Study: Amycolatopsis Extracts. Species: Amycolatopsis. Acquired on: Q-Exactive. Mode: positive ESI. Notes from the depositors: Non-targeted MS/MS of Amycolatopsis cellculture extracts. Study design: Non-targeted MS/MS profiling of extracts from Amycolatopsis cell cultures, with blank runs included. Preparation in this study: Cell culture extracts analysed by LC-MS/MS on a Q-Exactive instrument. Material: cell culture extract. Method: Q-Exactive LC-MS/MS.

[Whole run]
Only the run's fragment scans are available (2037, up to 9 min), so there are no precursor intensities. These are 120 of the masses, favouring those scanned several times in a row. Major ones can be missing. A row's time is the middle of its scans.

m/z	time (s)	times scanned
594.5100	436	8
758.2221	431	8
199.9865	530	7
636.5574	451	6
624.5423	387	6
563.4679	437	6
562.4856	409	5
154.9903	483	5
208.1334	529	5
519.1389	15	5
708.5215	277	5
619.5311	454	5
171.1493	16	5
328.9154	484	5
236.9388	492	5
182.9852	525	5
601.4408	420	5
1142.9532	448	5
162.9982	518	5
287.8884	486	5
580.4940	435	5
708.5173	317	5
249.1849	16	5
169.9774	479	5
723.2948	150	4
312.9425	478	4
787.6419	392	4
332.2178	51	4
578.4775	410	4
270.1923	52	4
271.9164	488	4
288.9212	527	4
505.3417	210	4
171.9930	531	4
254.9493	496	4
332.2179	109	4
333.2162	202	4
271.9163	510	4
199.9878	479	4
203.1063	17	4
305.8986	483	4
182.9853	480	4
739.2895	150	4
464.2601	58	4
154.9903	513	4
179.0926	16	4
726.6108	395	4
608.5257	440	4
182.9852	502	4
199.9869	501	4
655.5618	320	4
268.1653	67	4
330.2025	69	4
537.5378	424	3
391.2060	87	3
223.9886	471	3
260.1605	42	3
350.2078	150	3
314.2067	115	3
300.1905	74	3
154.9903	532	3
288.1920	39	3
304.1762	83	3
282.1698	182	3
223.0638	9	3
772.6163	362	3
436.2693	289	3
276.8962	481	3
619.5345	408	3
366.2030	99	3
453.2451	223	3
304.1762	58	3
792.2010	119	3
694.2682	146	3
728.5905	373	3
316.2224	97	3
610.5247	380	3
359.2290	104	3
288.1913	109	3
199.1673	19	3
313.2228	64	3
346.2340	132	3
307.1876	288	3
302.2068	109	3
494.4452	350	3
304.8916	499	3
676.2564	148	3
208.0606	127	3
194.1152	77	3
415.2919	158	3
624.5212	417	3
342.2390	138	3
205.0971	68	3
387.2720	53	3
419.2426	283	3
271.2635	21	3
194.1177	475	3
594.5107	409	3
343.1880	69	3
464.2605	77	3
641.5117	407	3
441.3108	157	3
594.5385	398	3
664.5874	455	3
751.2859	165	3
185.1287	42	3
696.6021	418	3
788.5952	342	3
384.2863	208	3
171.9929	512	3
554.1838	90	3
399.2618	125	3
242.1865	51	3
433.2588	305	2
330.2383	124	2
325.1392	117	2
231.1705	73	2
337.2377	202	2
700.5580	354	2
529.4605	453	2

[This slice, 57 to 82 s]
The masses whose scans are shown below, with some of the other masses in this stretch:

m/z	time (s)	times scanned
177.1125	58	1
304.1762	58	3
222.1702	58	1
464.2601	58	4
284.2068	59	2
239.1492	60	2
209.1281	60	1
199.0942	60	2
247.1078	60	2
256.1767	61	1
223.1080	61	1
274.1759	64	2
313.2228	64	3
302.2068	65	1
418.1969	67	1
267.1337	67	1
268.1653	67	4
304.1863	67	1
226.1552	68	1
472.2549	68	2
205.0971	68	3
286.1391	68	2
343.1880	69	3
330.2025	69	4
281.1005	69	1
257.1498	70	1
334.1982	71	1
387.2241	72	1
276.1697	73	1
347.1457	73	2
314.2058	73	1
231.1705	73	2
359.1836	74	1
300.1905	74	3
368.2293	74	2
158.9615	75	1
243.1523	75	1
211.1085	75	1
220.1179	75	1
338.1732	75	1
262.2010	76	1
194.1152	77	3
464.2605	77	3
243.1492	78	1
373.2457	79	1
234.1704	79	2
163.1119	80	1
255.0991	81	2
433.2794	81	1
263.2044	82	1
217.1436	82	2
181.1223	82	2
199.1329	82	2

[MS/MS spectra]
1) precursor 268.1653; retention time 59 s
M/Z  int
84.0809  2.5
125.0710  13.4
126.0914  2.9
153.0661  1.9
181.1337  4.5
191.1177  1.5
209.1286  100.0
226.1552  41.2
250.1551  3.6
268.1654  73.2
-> Ion formula C13H22N3O3+; adduct and structure open. (p = 1.00). Likely class: Carboxylic acids and derivatives.
Assigned peaks: 125.0710: C6H9N2O+; 181.1337: C10H17N2O+ (loss of C3H5NO2); 209.1286: C11H17N2O2+ (loss of C2H5NO); 226.1552: C11H20N3O2+ (loss of C2H2O); 268.1654: C13H22N3O3+ precursor

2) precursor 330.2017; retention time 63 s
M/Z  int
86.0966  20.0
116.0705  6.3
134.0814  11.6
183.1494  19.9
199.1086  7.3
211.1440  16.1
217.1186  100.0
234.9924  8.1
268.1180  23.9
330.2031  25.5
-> Ion C15H28N3O5+, likely [M+H]+ of C15H27N3O5; structure open. (p = 0.97). Likely class: Carboxylic acids and derivatives.
Assigned peaks: 86.0966: C5H12N+; 116.0705: C5H10NO2+; 134.0814: C5H12NO3+; 183.1494: C10H19N2O+; 199.1086: C9H15N2O3+; 211.1440: C11H19N2O2+; 217.1186: C9H17N2O4+; 330.2031: C15H28N3O5+ precursor

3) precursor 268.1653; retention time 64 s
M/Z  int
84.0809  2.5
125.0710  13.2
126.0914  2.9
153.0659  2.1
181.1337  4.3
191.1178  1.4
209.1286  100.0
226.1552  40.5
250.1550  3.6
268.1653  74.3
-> Ion formula C13H22N3O3+; adduct and structure open. (p = 1.00). Likely class: Carboxylic acids and derivatives.
Assigned peaks: 125.0710: C6H9N2O+; 181.1337: C10H17N2O+ (loss of C3H5NO2); 209.1286: C11H17N2O2+ (loss of C2H5NO); 226.1552: C11H20N3O2+ (loss of C2H2O); 268.1653: C13H22N3O3+ precursor

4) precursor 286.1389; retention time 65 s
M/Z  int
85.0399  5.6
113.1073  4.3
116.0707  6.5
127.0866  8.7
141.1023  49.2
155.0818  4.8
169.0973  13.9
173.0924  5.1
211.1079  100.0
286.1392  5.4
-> Ion C12H20N3O5+, likely [M+H]+ of C12H19N3O5; structure open. (p = 0.98). Likely class: Carboxylic acids and derivatives.
Assigned peaks: 85.0399: C3H5N2O+; 113.1073: C6H13N2+; 116.0707: C5H10NO2+; 127.0866: C6H11N2O+; 141.1023: C7H13N2O+; 155.0818: C7H11N2O2+; 169.0973: C8H13N2O2+; 173.0924: C7H13N2O3+; 211.1079: C10H15N2O3+ (loss of C2H5NO2); 286.1392: C12H20N3O5+ precursor
Chance of each structure for C12H19N3O5 [M+H]+: CC(C)CC1NC(=O)C(CC(=O)NCC(=O)O)NC1=O (in silico), p=0.20; other, p=0.80

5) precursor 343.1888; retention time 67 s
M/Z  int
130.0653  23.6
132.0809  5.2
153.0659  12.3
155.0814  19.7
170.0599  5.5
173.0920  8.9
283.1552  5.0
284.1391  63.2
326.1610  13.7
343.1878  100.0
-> Tentatively NC(N)=NCCCC1NC(=O)C(Cc2c[nH]c3ccccc23)NC1=O or a related isomer (C17H22N6O2, [M+H]+). (p = 0.56). Likely class: Indoles and derivatives.
Assigned peaks: 130.0653: C9H8N+; 132.0809: C9H10N+; 153.0659: C7H9N2O2+; 155.0814: C7H11N2O2+; 170.0599: C11H8NO+; 283.1552: C16H19N4O+ (loss of CH4N2O); 284.1391: C16H18N3O2+ (loss of CH5N3); 326.1610: C17H20N5O2+ (loss of NH3); 343.1878: C17H23N6O2+ precursor

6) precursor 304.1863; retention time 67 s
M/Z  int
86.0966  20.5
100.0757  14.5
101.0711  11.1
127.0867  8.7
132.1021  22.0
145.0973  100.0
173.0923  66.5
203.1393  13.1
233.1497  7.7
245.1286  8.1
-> Ion C13H26N3O5+, likely [M+H]+ of C13H25N3O5; structure open. (p = 0.98).
Assigned peaks: 86.0966: C5H12N+; 100.0757: C5H10NO+; 101.0711: C4H9N2O+; 127.0867: C6H11N2O+; 132.1021: C6H14NO2+; 145.0973: C6H13N2O2+; 173.0923: C7H13N2O3+; 203.1393: C9H19N2O3+; 233.1497: C10H21N2O4+ (loss of C3H5NO)
Chance of each structure for C13H25N3O5 [M+H]+: Ala-Thr-Leu, CC(C)CC(NC(=O)C(NC(=O)C(C)N)C(C)O)C(=O)O, p=0.11; Thr-Ala-Leu, CC(C)CC(NC(=O)C(C)NC(=O)C(N)C(C)O)C(=O)O, p=0.06; Ala-Thr-Ile, CCC(C)C(NC(=O)C(NC(=O)C(C)N)C(C)O)C(=O)O, p=0.04; other, p=0.79

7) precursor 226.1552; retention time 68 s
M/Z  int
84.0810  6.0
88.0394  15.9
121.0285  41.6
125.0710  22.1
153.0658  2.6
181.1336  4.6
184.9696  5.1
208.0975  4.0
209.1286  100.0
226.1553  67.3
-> Ion formula C11H20N3O2+; adduct and structure open. (p = 0.99). Likely class: Carboxylic acids and derivatives.
Assigned peaks: 84.0810: C5H10N+; 88.0394: C3H6NO2+; 121.0285: C7H5O2+; 125.0710: C6H9N2O+; 181.1336: C10H17N2O+ (loss of CH3NO); 209.1286: C11H17N2O2+ (loss of NH3); 226.1553: C11H20N3O2+ precursor

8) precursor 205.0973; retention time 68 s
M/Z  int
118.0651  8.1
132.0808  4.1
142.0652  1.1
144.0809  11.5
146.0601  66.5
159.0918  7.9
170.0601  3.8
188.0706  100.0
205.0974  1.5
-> [M+H]+, C11H12N2O2, NC(Cc1c[nH]c2ccccc12)C(=O)O, Tryptophan [level 2] The isomer O=C(O)CNCc1c[nH]c2ccccc12 fits about as well. Class: Organoheterocyclic compounds > Indoles and derivatives.
Assigned peaks: 118.0651: C8H8N+ (loss of C3H5NO2); 132.0808: C9H10N+ (loss of C2H3NO2); 142.0652: C10H8N+ (loss of CH5NO2); 144.0809: C10H10N+ (loss of CH3NO2); 146.0601: C9H8NO+ (loss of C2H5NO); 159.0918: C10H11N2+ (loss of CH2O2); 170.0601: C11H8NO+ (loss of H2O + NH3); 188.0706: C11H10NO2+ (loss of NH3); 205.0974: C11H13N2O2+ precursor

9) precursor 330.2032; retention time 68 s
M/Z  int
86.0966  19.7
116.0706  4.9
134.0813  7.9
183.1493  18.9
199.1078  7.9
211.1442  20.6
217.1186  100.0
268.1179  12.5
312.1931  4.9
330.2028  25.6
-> Ion C15H28N3O5+, likely [M+H]+ of C15H27N3O5; structure open. (p = 0.99). Likely class: Carboxylic acids and derivatives.
Assigned peaks: 86.0966: C5H12N+; 116.0706: C5H10NO2+; 134.0813: C5H12NO3+; 183.1493: C10H19N2O+; 199.1078: C9H15N2O3+; 211.1442: C11H19N2O2+; 217.1186: C9H17N2O4+; 312.1931: C15H26N3O4+ (loss of H2O); 330.2028: C15H28N3O5+ precursor

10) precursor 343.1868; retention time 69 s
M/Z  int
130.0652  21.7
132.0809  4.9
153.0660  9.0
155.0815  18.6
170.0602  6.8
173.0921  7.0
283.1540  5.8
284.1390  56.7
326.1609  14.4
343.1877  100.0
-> Tentatively NC(N)=NCCCC1NC(=O)C(Cc2c[nH]c3ccccc23)NC1=O or a related isomer (C17H22N6O2, [M+H]+). (p = 0.56).
Assigned peaks: 130.0652: C9H8N+; 132.0809: C9H10N+; 153.0660: C7H9N2O2+; 155.0815: C7H11N2O2+; 170.0602: C11H8NO+; 284.1390: C16H18N3O2+ (loss of CH5N3); 326.1609: C17H20N5O2+ (loss of NH3); 343.1877: C17H23N6O2+ precursor

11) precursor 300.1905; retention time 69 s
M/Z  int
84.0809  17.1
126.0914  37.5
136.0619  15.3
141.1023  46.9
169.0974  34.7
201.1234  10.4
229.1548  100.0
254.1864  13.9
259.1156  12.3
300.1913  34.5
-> Tentatively Ala-Pro-Ile, CCC(C)C(NC(=O)C1CCCN1C(=O)C(C)N)C(=O)O or a related isomer (C14H25N3O4, [M+H]+). (p = 0.52).
Assigned peaks: 84.0809: C5H10N+; 126.0914: C7H12NO+; 141.1023: C7H13N2O+; 169.0974: C8H13N2O2+; 201.1234: C9H17N2O3+ (loss of C5H9NO); 229.1548: C11H21N2O3+ (loss of C3H5NO); 254.1864: C13H24N3O2+ (loss of CH2O2); 300.1913: C14H26N3O4+ precursor
Chance of each structure for C14H25N3O4 [M+H]+: Ala-Pro-Ile, CCC(C)C(NC(=O)C1CCCN1C(=O)C(C)N)C(=O)O, p=0.39; Ala-Pro-Leu, CC(C)CC(NC(=O)C1CCCN1C(=O)C(C)N)C(=O)O, p=0.18; other, p=0.43

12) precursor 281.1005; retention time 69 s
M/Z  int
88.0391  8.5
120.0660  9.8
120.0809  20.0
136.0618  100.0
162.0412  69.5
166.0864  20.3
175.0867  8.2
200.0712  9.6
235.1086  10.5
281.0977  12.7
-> Ion C10H13N6O4+, likely [M+H]+ of C10H12N6O4; structure open. (p = 0.99).
Assigned peaks: 88.0391: C3H6NO2+; 120.0660: C4H10NO3+; 136.0618: C5H6N5+; 162.0412: C6H4N5O+; 281.0977: C10H13N6O4+ precursor
Chance of each structure for C10H12N6O4 [M+H]+: 3-hydroxy-2-(7H-purin-6-ylcarbamoylamino)butanoic acid, CC(O)C(NC(=O)Nc1ncnc2nc[nH]c12)C(=O)O, p=0.47; other, p=0.53

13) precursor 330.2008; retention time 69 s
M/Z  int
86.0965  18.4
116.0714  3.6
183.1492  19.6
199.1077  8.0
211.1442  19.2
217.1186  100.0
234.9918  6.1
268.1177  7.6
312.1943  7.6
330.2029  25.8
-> Ion C15H28N3O5+, likely [M+H]+ of C15H27N3O5; structure open. (p = 0.99). Likely class: Carboxylic acids and derivatives.
Assigned peaks: 86.0965: C5H12N+; 183.1492: C10H19N2O+; 199.1077: C9H15N2O3+; 211.1442: C11H19N2O2+; 217.1186: C9H17N2O4+; 330.2029: C15H28N3O5+ precursor

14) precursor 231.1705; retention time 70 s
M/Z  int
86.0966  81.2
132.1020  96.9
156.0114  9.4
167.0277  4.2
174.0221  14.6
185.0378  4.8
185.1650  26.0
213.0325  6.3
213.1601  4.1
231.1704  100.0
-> Ion C11H23N2O3+, likely [M+H]+ of C11H22N2O3; structure open. (p = 0.97). Likely class: Carboxylic acids and derivatives.
Assigned peaks: 86.0966: C5H12N+; 132.1020: C6H14NO2+ (loss of C5H9NO); 185.1650: C10H21N2O+ (loss of CH2O2); 213.1601: C11H21N2O2+ (loss of H2O); 231.1704: C11H23N2O3+ precursor
Chance of each structure for C11H22N2O3 [M+H]+: Valylleucine, CC(C)CC(NC(=O)C(N)C(C)C)C(=O)O, p=0.25; ValylIsoleucine, CCC(C)C(NC(=O)C(N)C(C)C)C(=O)O, p=0.17; other, p=0.58

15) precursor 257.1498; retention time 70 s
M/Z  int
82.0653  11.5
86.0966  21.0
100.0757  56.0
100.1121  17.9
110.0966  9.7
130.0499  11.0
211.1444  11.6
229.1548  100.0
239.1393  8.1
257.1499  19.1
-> Ion formula C12H21N2O4+; adduct and structure open. (p = 0.98).
Assigned peaks: 82.0653: C5H8N+; 86.0966: C5H12N+; 100.0757: C5H10NO+; 100.1121: C6H14N+; 110.0966: C7H12N+; 130.0499: C5H8NO3+; 211.1444: C11H19N2O2+ (loss of CH2O2); 229.1548: C11H21N2O3+ (loss of CO); 239.1393: C12H19N2O3+ (loss of H2O); 257.1499: C12H21N2O4+ precursor

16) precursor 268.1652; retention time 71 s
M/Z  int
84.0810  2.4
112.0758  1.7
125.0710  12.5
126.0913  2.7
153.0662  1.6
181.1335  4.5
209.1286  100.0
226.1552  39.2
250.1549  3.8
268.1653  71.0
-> Ion formula C13H22N3O3+; adduct and structure open. (p = 1.00). Likely class: Carboxylic acids and derivatives.
Assigned peaks: 125.0710: C6H9N2O+; 181.1335: C10H17N2O+ (loss of C3H5NO2); 209.1286: C11H17N2O2+ (loss of C2H5NO); 226.1552: C11H20N3O2+ (loss of C2H2O); 268.1653: C13H22N3O3+ precursor

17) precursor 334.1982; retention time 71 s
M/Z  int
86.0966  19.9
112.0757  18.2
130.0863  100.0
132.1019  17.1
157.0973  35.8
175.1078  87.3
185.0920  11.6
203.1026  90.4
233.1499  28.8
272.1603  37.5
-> Ion C14H28N3O6+, likely [M+H]+ of C14H27N3O6; structure open. (p = 0.99).
Assigned peaks: 86.0966: C5H12N+; 112.0757: C6H10NO+; 130.0863: C6H12NO2+; 132.1019: C6H14NO2+; 157.0973: C7H13N2O2+; 175.1078: C7H15N2O3+; 185.0920: C8H13N2O3+; 203.1026: C8H15N2O4+; 233.1499: C10H21N2O4+; 272.1603: C12H22N3O4+ (loss of C2H6O2)

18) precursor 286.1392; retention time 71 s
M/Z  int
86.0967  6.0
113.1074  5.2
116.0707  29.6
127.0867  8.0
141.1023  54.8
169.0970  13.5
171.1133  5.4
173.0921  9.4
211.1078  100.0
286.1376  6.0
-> Ion C12H20N3O5+, likely [M+H]+ of C12H19N3O5; structure open. (p = 0.96). Likely class: Carboxylic acids and derivatives.
Assigned peaks: 86.0967: C5H12N+; 113.1074: C6H13N2+; 116.0707: C5H10NO2+; 127.0867: C6H11N2O+; 141.1023: C7H13N2O+; 169.0970: C8H13N2O2+; 171.1133: C8H15N2O2+; 173.0921: C7H13N2O3+; 211.1078: C10H15N2O3+ (loss of C2H5NO2); 286.1376: C12H20N3O5+ precursor
Chance of each structure for C12H19N3O5 [M+H]+: CC(C)CC1NC(=O)C(CC(=O)NCC(=O)O)NC1=O (in silico), p=0.20; other, p=0.80

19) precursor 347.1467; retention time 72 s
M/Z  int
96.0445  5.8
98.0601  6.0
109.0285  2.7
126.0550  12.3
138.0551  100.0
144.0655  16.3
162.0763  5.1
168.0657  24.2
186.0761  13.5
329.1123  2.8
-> Tentatively (NAM)-A, CC(=O)NC1C(O)OC(CO)C(O)C1OC(C)C(=O)NC(C)C(=O)O (C14H24N2O9, [M+H-H2O]+). (p = 0.51). Likely class: Organooxygen compounds.
Assigned peaks: 96.0445: C5H6NO+; 98.0601: C5H8NO+; 126.0550: C6H8NO2+; 138.0551: C7H8NO2+; 144.0655: C6H10NO3+; 162.0763: C6H12NO4+; 168.0657: C8H10NO3+; 186.0761: C8H12NO4+
Chance of each structure for C14H24N2O9 [M+H-H2O]+: (NAM)-A, CC(=O)NC1C(O)OC(CO)C(O)C1OC(C)C(=O)NC(C)C(=O)O, p=0.51; other, p=0.49

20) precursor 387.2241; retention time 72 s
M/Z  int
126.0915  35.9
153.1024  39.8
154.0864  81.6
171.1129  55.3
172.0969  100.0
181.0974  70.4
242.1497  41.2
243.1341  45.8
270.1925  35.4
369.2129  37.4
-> Ion C17H31N4O6+, likely [M+H]+ of C17H30N4O6; structure open. (p = 0.83).
Assigned peaks: 126.0915: C7H12NO+; 153.1024: C8H13N2O+; 154.0864: C8H12NO2+; 171.1129: C8H15N2O2+; 172.0969: C8H14NO3+; 181.0974: C9H13N2O2+; 242.1497: C11H20N3O3+; 243.1341: C11H19N2O4+; 369.2129: C17H29N4O5+ (loss of H2O)

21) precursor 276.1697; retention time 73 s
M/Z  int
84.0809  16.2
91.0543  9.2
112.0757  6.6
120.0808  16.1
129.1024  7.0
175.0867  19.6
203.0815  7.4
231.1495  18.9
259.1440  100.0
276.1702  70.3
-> Ion formula C15H22N3O2+; adduct and structure open. (p = 1.00). Likely class: Carboxylic acids and derivatives.
Assigned peaks: 84.0809: C5H10N+; 91.0543: C7H7+; 112.0757: C6H10NO+; 120.0808: C8H10N+; 129.1024: C6H13N2O+; 175.0867: C10H11N2O+; 203.0815: C11H11N2O2+ (loss of C4H11N); 231.1495: C14H19N2O+ (loss of CH3NO); 259.1440: C15H19N2O2+ (loss of NH3); 276.1702: C15H22N3O2+ precursor
Chance of each structure for C15H21N3O2 [M+H]+: 3-(4-aminobutyl)-6-benzylpiperazine-2,5-dione, NCCCCC1NC(=O)C(Cc2ccccc2)NC1=O, p=0.41; other, p=0.59

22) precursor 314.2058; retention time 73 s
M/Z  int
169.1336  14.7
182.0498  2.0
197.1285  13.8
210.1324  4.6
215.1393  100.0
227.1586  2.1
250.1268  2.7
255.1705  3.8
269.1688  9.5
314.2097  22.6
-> Tentatively Val-Pro-Val, CC(C)C(N)C(=O)N1CCCC1C(=O)NC(C(=O)O)C(C)C or a related isomer (C15H27N3O4, [M+H]+). (p = 0.70).
Assigned peaks: 169.1336: C9H17N2O+; 197.1285: C10H17N2O2+; 215.1393: C10H19N2O3+ (loss of C5H9NO); 314.2097: C15H28N3O4+ precursor

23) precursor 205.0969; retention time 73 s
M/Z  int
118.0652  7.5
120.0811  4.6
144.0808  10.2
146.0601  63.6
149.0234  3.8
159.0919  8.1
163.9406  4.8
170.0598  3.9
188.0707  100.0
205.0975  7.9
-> [M+H]+, C11H12N2O2, NC(Cc1c[nH]c2ccccc12)C(=O)O, Tryptophan [level 2] Alternative with the same formula: O=C(O)CNCc1c[nH]c2ccccc12. Belongs to Organoheterocyclic compounds > Indoles and derivatives.
Assigned peaks: 118.0652: C8H8N+ (loss of C3H5NO2); 144.0808: C10H10N+ (loss of CH3NO2); 146.0601: C9H8NO+ (loss of C2H5NO); 159.0919: C10H11N2+ (loss of CH2O2); 170.0598: C11H8NO+ (loss of H2O + NH3); 188.0707: C11H10NO2+ (loss of NH3); 205.0975: C11H13N2O2+ precursor

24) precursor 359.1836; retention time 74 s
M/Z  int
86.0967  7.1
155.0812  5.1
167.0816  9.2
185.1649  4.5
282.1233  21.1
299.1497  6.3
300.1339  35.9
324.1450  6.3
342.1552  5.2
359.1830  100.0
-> Ion C17H23N6O3+, likely [M+H]+ of C17H22N6O3; structure open. (p = 0.98).
Assigned peaks: 86.0967: C5H12N+; 155.0812: C7H11N2O2+; 167.0816: C8H11N2O2+; 282.1233: C16H16N3O2+ (loss of CH7N3O); 299.1497: C16H19N4O2+ (loss of CH4N2O); 300.1339: C16H18N3O3+ (loss of CH5N3); 324.1450: C17H18N5O2+ (loss of H2O + NH3); 342.1552: C17H20N5O3+ (loss of NH3); 359.1830: C17H23N6O3+ precursor
Chance of each structure for C17H22N6O3 [M+H]+: NC(N)=NCCCC1NC(=O)C2CC3(O)c4ccccc4NC3N2C1=O, p=0.49; other, p=0.51

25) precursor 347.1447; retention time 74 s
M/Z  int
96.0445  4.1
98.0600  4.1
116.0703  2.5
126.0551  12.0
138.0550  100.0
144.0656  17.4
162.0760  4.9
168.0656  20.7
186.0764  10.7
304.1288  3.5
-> Tentatively (NAM)-A, CC(=O)NC1C(O)OC(CO)C(O)C1OC(C)C(=O)NC(C)C(=O)O (C14H24N2O9, [M+H-H2O]+). (p = 0.51). Likely class: Organooxygen compounds.
Assigned peaks: 96.0445: C5H6NO+; 98.0600: C5H8NO+; 126.0551: C6H8NO2+; 138.0550: C7H8NO2+; 144.0656: C6H10NO3+; 162.0760: C6H12NO4+; 168.0656: C8H10NO3+; 186.0764: C8H12NO4+
Chance of each structure for C14H24N2O9 [M+H-H2O]+: (NAM)-A, CC(=O)NC1C(O)OC(CO)C(O)C1OC(C)C(=O)NC(C)C(=O)O, p=0.51; other, p=0.49

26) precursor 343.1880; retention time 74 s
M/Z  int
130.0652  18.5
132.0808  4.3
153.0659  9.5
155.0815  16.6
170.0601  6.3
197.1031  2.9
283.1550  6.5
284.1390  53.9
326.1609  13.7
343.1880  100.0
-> Tentatively NC(N)=NCCCC1NC(=O)C(Cc2c[nH]c3ccccc23)NC1=O or a related isomer (C17H22N6O2, [M+H]+). (p = 0.56). Likely class: Indoles and derivatives.
Assigned peaks: 130.0652: C9H8N+; 132.0808: C9H10N+; 153.0659: C7H9N2O2+; 155.0815: C7H11N2O2+; 170.0601: C11H8NO+; 197.1031: C8H13N4O2+; 283.1550: C16H19N4O+ (loss of CH4N2O); 284.1390: C16H18N3O2+ (loss of CH5N3); 326.1609: C17H20N5O2+ (loss of NH3); 343.1880: C17H23N6O2+ precursor

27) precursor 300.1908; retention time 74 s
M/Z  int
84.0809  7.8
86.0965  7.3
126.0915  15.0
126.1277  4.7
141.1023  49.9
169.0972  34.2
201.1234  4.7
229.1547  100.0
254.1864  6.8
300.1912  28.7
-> Tentatively Ala-Pro-Ile, CCC(C)C(NC(=O)C1CCCN1C(=O)C(C)N)C(=O)O or a related isomer (C14H25N3O4, [M+H]+). (p = 0.52).
Assigned peaks: 84.0809: C5H10N+; 86.0965: C5H12N+; 126.0915: C7H12NO+; 126.1277: C8H16N+; 141.1023: C7H13N2O+; 169.0972: C8H13N2O2+; 201.1234: C9H17N2O3+ (loss of C5H9NO); 229.1547: C11H21N2O3+ (loss of C3H5NO); 254.1864: C13H24N3O2+ (loss of CH2O2); 300.1912: C14H26N3O4+ precursor
Chance of each structure for C14H25N3O4 [M+H]+: Ala-Pro-Ile, CCC(C)C(NC(=O)C1CCCN1C(=O)C(C)N)C(=O)O, p=0.39; Ala-Pro-Leu, CC(C)CC(NC(=O)C1CCCN1C(=O)C(C)N)C(=O)O, p=0.18; other, p=0.43

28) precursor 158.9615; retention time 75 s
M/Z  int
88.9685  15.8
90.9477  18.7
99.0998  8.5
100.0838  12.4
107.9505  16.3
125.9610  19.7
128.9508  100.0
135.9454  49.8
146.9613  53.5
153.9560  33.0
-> Likely salt cluster ion. (p = 0.80)

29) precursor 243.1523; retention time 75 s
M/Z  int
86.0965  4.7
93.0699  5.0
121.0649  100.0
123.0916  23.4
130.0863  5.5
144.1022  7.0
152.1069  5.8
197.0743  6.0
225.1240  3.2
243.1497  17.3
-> Tentative formulas, best first: C12H23N2OS+, score 0.67. The first would be C12H22N2OS as [M+H]+. Under C12H23N2OS+: assigned product ions: 152.1069 C9H14NO+, 123.0916 C7H11N2+, 121.0649 C8H9O+, 93.0699 C7H9+, 86.0965 C5H12N+.

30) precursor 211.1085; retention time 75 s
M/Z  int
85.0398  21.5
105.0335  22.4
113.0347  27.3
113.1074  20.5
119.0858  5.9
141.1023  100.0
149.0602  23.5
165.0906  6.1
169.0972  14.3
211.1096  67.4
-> Precursor loses C2H2O to 169.0972. Tentative formulas, best first: C10H15N2O3+, score 0.87. The first would be C10H14N2O3 as [M+H]+. Under C10H15N2O3+: assigned ions: 169.0972 C8H13N2O2+, 149.0602 C9H9O2+, 141.1023 C7H13N2O+, 119.0858 C9H11+, 113.1074 C6H13N2+, 113.0347 C4H5N2O2+, 105.0335 C7H5O+, 85.0398 C3H5N2O+.

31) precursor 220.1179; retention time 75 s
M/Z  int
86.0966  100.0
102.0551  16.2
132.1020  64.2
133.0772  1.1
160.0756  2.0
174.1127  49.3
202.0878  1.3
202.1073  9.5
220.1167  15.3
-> Ion C9H18NO5+, likely [M+H]+ of C9H17NO5; structure open. (p = 0.99). Likely class: Carboxylic acids and derivatives.
Assigned peaks: 86.0966: C5H12N+; 102.0551: C4H8NO2+; 132.1020: C6H14NO2+ (loss of C3H4O3); 174.1127: C8H16NO3+ (loss of CH2O2); 202.1073: C9H16NO4+ (loss of H2O); 220.1167: C9H18NO5+ precursor
Chance of each structure for C9H17NO5 [M+H]+: 2-(2,3-dihydroxypropanoylamino)-3-methylpentanoic acid, CCC(C)C(NC(=O)C(O)CO)C(=O)O, p=0.15; 2-(2,3-dihydroxypropanoylamino)-4-methylpentanoic acid, CC(C)CC(NC(=O)C(O)CO)C(=O)O (in silico), p=0.13; other, p=0.72

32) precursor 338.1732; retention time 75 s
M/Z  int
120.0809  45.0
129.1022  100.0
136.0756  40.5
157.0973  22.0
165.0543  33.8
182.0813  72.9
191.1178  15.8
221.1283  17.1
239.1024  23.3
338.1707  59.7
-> Ion C16H24N3O5+, likely [M+H]+ of C16H23N3O5; structure open. (p = 0.97).
Assigned peaks: 120.0809: C8H10N+; 129.1022: C6H13N2O+; 136.0756: C8H10NO+; 157.0973: C7H13N2O2+; 165.0543: C9H9O3+; 182.0813: C9H12NO3+; 191.1178: C11H15N2O+; 221.1283: C12H17N2O2+; 239.1024: C11H15N2O4+ (loss of C5H9NO); 338.1707: C16H24N3O5+ precursor
Chance of each structure for C16H23N3O5 [M+H]+: Gly-Val-Tyr, CC(C)C(NC(=O)CN)C(=O)NC(Cc1ccc(O)cc1)C(=O)O, p=0.08; Val-Gly-Tyr, CC(C)C(N)C(=O)NCC(=O)NC(Cc1ccc(O)cc1)C(=O)O, p=0.06; other, p=0.86

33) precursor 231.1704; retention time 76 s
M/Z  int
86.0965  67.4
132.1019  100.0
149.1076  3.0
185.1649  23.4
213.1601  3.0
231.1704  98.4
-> [M+H]+ of C11H22N2O3; probably ValylIsoleucine, CCC(C)C(NC(=O)C(N)C(C)C)C(=O)O or a near isomer. (p = 0.71).
Assigned peaks: 86.0965: C5H12N+; 132.1019: C6H14NO2+ (loss of C5H9NO); 185.1649: C10H21N2O+ (loss of CH2O2); 231.1704: C11H23N2O3+ precursor

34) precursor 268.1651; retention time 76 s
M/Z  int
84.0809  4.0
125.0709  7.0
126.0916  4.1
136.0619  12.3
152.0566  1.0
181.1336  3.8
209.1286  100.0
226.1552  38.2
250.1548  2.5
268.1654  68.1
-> Ion C13H22N3O3+, likely [M+H]+ of C13H21N3O3; structure open. (p = 0.95). Likely class: Carboxylic acids and derivatives.
Assigned peaks: 84.0809: C5H10N+; 125.0709: C6H9N2O+; 126.0916: C7H12NO+; 209.1286: C11H17N2O2+ (loss of C2H5NO); 226.1552: C11H20N3O2+ (loss of C2H2O); 268.1654: C13H22N3O3+ precursor
Chance of each structure for C13H21N3O3 [M+H]+: CC(=O)NCCCCC1NC(=O)C2CCCN2C1=O (in silico), p=0.21; other, p=0.79

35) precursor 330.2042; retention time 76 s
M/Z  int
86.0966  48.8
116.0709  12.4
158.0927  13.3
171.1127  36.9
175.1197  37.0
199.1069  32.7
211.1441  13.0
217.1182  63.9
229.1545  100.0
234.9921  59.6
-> Low-mass fragments fit 158.0927 C6H12N3O2+, 116.0709 C5H10NO2+, 86.0966 C5H12N+. Possible markers: 86.0966 (leucine or isoleucine immonium).

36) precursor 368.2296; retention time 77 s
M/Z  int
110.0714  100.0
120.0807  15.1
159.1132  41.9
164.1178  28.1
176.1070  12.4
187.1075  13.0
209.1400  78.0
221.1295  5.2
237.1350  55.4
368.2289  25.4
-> Ion C17H30N5O4+, likely [M+H]+ of C17H29N5O4; structure open. (p = 0.94).
Assigned peaks: 110.0714: C5H8N3+; 120.0807: C8H10N+; 159.1132: C7H15N2O2+; 164.1178: C9H14N3+; 176.1070: C11H14NO+; 187.1075: C8H15N2O3+; 209.1400: C10H17N4O+; 221.1295: C12H17N2O2+; 237.1350: C11H17N4O2+; 368.2289: C17H30N5O4+ precursor
Chance of each structure for C17H29N5O4 [M+H]+: CCC(C)C(NC(=O)C(NC(=O)C(N)Cc1cnc[nH]1)C(C)C)C(=O)O, p=0.17; CC(C)CC(NC(=O)C(NC(=O)C(N)Cc1cnc[nH]1)C(C)C)C(=O)O, p=0.06; other, p=0.77

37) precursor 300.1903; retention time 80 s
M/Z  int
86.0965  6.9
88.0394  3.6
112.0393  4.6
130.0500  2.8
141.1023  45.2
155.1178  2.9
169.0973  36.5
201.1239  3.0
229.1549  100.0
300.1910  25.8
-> Tentatively Ala-Pro-Ile, CCC(C)C(NC(=O)C1CCCN1C(=O)C(C)N)C(=O)O or a related isomer (C14H25N3O4, [M+H]+). (p = 0.52).
Assigned peaks: 86.0965: C5H12N+; 112.0393: C5H6NO2+; 141.1023: C7H13N2O+; 169.0973: C8H13N2O2+; 229.1549: C11H21N2O3+ (loss of C3H5NO); 300.1910: C14H26N3O4+ precursor
Chance of each structure for C14H25N3O4 [M+H]+: Ala-Pro-Ile, CCC(C)C(NC(=O)C1CCCN1C(=O)C(C)N)C(=O)O, p=0.39; Ala-Pro-Leu, CC(C)CC(NC(=O)C1CCCN1C(=O)C(C)N)C(=O)O, p=0.18; other, p=0.43

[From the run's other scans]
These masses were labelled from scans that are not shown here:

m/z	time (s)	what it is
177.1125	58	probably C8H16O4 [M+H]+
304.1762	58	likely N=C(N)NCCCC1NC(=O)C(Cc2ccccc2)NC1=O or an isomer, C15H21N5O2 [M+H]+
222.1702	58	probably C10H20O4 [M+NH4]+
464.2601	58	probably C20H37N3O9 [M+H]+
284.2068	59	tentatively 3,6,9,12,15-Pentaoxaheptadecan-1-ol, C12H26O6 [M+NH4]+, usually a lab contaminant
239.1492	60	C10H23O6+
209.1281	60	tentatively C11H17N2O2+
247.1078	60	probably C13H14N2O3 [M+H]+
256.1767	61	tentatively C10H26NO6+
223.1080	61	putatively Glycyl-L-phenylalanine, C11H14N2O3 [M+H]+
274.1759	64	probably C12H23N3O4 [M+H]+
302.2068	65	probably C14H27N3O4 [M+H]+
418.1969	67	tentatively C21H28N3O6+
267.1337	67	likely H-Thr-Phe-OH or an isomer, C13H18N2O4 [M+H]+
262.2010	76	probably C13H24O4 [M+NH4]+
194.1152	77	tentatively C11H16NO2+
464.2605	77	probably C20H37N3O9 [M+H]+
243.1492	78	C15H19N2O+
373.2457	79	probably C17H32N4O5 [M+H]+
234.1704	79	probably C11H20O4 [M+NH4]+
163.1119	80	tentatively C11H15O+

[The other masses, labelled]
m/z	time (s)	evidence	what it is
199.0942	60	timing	probably [M+Na]+ of the molecule that gives 177.1125 (C8H16O4)
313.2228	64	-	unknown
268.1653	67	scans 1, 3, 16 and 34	probably C13H21N3O3 [M+H]+
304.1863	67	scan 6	probably C13H25N3O5 [M+H]+
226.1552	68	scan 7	C11H20N3O2+
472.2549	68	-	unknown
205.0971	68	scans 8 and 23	putatively Tryptophan or an isomer, C11H12N2O2 [M+H]+
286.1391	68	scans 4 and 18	probably C12H19N3O5 [M+H]+
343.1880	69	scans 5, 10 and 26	tentatively NC(N)=NCCCC1NC(=O)C(Cc2c[nH]c3ccccc23)NC1=O or an isomer, C17H22N6O2 [M+H]+
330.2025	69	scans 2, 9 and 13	probably C15H27N3O5 [M+H]+
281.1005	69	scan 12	probably C10H12N6O4 [M+H]+
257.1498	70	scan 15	C12H21N2O4+
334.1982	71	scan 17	probably C14H27N3O6 [M+H]+
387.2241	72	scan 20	probably C17H30N4O6 [M+H]+
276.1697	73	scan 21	C15H22N3O2+
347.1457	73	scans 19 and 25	tentatively (NAM)-A, C14H24N2O9 [M+H-H2O]+
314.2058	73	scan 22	tentatively Val-Pro-Val or an isomer, C15H27N3O4 [M+H]+
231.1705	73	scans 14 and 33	likely ValylIsoleucine or an isomer, C11H22N2O3 [M+H]+
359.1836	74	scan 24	probably C17H22N6O3 [M+H]+
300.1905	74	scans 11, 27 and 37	tentatively Ala-Pro-Ile or an isomer, C14H25N3O4 [M+H]+
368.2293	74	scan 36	probably C17H29N5O4 [M+H]+
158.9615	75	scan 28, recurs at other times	probably a salt cluster ion (perhaps background, or a peak's tail)
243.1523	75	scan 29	unknown
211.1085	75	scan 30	unknown
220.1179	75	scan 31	probably C9H17NO5 [M+H]+
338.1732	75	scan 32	probably C16H23N3O5 [M+H]+
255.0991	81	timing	probably [M+K]+ of the molecule that gives 234.1704 (C11H20O4)
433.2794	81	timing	probably [2M+H]+ of the molecule that gives 234.1704 (C11H20O4)
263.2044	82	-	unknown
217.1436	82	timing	probably [M+H]+ of the molecule that gives 234.1704 (C11H20O4)
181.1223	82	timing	probably [M+H-2H2O]+ of the molecule that gives 234.1704 (C11H20O4)
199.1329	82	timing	probably [M+H-H2O]+ of the molecule that gives 234.1704 (C11H20O4)

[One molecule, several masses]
- At 58 s, 2 masses probably come from one molecule, C8H16O4: 177.1125 [M+H]+ and 199.0942 [M+Na]+.
- At 79 s, 6 masses probably come from one molecule, C11H20O4: 234.1704 [M+NH4]+, 217.1436 [M+H]+, 255.0991 [M+K]+, 199.1329 [M+H-H2O]+, 181.1223 [M+H-2H2O]+ and 433.2794 [2M+H]+.